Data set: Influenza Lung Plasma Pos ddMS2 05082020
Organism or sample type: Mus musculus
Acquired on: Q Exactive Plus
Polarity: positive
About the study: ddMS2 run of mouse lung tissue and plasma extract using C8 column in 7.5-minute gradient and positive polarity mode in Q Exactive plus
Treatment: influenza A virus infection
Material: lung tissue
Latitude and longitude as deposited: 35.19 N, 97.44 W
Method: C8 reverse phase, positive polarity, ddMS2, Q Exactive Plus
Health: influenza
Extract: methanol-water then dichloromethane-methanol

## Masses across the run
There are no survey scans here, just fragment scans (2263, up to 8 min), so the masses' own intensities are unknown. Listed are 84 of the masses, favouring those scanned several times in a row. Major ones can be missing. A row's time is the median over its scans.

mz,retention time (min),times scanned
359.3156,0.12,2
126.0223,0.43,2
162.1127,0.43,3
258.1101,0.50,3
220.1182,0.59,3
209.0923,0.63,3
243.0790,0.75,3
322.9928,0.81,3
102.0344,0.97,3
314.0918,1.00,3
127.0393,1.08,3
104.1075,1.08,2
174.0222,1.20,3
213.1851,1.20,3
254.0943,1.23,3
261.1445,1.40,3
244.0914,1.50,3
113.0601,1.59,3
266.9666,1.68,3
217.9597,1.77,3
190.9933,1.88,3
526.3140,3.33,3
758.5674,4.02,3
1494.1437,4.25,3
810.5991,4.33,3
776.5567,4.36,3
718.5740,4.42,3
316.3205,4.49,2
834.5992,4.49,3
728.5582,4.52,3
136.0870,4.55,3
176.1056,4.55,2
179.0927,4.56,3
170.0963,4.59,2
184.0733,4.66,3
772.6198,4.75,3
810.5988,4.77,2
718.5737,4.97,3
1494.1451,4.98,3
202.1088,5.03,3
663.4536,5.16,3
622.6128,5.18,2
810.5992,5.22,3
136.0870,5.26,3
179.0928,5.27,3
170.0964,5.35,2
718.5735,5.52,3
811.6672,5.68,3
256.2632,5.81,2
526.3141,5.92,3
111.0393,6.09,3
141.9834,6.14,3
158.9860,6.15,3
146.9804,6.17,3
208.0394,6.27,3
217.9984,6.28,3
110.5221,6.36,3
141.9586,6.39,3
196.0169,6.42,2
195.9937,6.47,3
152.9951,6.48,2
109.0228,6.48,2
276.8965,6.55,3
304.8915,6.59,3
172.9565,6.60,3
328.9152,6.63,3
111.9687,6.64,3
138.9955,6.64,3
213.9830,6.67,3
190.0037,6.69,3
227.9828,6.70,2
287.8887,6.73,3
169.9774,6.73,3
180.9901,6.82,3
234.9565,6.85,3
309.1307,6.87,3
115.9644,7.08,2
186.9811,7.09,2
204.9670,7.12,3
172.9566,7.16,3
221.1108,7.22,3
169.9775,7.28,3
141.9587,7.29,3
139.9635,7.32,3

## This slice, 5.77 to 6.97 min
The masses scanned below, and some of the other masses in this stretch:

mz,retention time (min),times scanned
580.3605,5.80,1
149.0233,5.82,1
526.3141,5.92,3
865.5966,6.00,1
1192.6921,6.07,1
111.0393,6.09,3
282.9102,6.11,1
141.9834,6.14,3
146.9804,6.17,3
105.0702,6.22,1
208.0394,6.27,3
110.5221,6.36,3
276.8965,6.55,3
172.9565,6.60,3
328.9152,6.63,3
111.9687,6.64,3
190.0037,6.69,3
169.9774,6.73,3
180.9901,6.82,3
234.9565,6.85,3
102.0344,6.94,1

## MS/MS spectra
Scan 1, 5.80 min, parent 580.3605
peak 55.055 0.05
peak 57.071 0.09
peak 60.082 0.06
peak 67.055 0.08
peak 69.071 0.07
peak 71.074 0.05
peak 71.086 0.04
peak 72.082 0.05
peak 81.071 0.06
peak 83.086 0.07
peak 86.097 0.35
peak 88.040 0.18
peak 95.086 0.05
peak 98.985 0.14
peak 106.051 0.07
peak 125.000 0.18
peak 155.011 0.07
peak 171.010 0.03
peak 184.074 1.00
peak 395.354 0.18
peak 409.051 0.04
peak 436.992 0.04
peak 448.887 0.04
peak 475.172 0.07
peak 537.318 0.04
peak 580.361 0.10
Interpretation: Likely formula C28H54NO9P ([M+H]+, ion C28H55NO9P+). A better scan would help confirm this. Confidence 0.87.
Peaks: m/z 580.361 precursor; m/z 395.354 C25H47O3+; m/z 184.074 C5H15NO4P+; m/z 155.011 C3H8O5P+; m/z 125.000 C2H6O4P+; m/z 106.051 C3H8NO3+; m/z 98.985 H4O4P+; m/z 95.086 C7H11+; m/z 88.040 C3H6NO2+; m/z 86.097 C5H12N+; m/z 83.086 C6H11+; m/z 81.071 C6H9+; m/z 72.082 C4H10N+; m/z 71.086 C5H11+; m/z 69.071 C5H9+; m/z 67.055 C5H7+; m/z 60.082 C3H10N+; m/z 57.071 C4H9+; m/z 55.055 C4H7+

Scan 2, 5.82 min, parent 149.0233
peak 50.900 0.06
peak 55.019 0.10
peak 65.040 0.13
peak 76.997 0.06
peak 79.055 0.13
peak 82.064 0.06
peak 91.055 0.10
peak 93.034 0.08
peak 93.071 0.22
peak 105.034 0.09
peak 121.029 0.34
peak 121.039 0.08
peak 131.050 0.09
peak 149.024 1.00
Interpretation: Composition C8H5O3+; not identified further.

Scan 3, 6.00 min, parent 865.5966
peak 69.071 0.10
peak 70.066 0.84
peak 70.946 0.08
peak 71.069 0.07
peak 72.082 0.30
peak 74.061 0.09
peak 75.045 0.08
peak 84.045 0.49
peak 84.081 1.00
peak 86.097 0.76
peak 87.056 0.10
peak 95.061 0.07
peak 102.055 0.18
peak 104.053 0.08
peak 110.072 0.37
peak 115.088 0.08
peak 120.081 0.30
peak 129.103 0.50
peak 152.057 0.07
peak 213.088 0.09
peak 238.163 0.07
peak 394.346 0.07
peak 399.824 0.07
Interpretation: By mass alone: 129.103 C6H13N2O+, 120.081 C8H10N+, 115.088 C5H11N2O+, 110.072 C5H8N3+, 102.055 C4H8NO2+, 95.061 C5H7N2+, 87.056 C3H7N2O+, 86.097 C5H12N+, 84.081 C5H10N+, 84.045 C4H6NO+, 75.045 C3H7O2+, 74.061 C3H8NO+, 72.082 C4H10N+, 70.066 C4H8N+, 69.071 C5H9+. Often a marker: 120.081 (phenylalanine immonium), 110.072 (histidine immonium), 86.097 (leucine or isoleucine immonium); isomers are possible.

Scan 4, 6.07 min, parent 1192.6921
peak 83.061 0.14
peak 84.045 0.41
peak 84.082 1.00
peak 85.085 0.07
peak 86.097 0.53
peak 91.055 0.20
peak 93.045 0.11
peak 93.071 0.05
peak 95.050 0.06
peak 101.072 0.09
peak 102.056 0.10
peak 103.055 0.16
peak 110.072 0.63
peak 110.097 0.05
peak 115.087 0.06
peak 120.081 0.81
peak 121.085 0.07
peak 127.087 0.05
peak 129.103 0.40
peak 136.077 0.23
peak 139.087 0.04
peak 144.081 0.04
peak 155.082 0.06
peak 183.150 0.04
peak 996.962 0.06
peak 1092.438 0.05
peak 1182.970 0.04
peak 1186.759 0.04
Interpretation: By mass alone: 136.077 C8H10NO+, 120.081 C8H10N+, 115.087 C5H11N2O+, 110.097 C7H12N+, 110.072 C5H8N3+, 103.055 C8H7+, 102.056 C4H8NO2+, 101.072 C4H9N2O+, 95.050 C6H7O+, 93.071 C7H9+, 93.045 C5H5N2+, 91.055 C7H7+, 86.097 C5H12N+, 84.082 C5H10N+, 84.045 C4H6NO+, 83.061 C4H7N2+. Often a marker: 136.077 (tyrosine immonium), 120.081 (phenylalanine immonium), 110.072 (histidine immonium); isomers are possible.

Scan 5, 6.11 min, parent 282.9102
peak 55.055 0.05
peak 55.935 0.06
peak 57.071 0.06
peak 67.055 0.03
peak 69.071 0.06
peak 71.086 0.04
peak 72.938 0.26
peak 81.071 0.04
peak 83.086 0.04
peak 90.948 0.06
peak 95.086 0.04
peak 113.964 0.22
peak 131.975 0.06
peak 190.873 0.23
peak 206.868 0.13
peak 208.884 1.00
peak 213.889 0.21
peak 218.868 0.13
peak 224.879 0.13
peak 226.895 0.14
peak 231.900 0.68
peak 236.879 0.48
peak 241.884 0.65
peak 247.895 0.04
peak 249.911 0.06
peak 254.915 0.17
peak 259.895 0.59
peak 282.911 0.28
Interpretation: Reads as inorganic or metal-containing ion. Confidence 0.80.

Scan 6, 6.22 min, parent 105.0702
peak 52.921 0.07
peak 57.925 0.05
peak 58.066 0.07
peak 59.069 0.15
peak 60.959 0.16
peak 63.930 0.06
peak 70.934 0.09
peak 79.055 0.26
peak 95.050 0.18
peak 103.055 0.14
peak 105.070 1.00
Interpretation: Composition C8H9+; not identified further.

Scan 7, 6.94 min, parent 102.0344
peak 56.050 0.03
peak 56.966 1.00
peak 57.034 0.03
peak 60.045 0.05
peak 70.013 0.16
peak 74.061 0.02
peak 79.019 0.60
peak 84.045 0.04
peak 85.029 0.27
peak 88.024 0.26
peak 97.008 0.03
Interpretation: No confident match or formula.

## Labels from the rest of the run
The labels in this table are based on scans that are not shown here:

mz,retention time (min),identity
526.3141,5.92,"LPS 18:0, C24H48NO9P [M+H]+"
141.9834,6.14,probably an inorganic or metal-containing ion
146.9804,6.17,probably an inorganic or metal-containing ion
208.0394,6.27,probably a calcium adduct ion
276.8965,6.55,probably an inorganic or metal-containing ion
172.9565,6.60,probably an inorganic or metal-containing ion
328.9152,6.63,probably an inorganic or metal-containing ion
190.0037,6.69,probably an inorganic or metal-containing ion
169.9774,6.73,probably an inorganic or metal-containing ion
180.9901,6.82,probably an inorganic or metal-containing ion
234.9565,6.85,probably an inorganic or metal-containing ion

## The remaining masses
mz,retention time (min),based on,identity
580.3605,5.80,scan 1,probably C28H54NO9P [M+H]+
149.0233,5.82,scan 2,probably C8H5O3+
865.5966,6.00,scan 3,not assigned
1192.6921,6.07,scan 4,not assigned
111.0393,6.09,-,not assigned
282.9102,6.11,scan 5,probably an inorganic or metal-containing ion
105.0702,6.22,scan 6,probably C8H9+
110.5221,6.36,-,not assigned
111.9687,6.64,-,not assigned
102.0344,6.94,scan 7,not assigned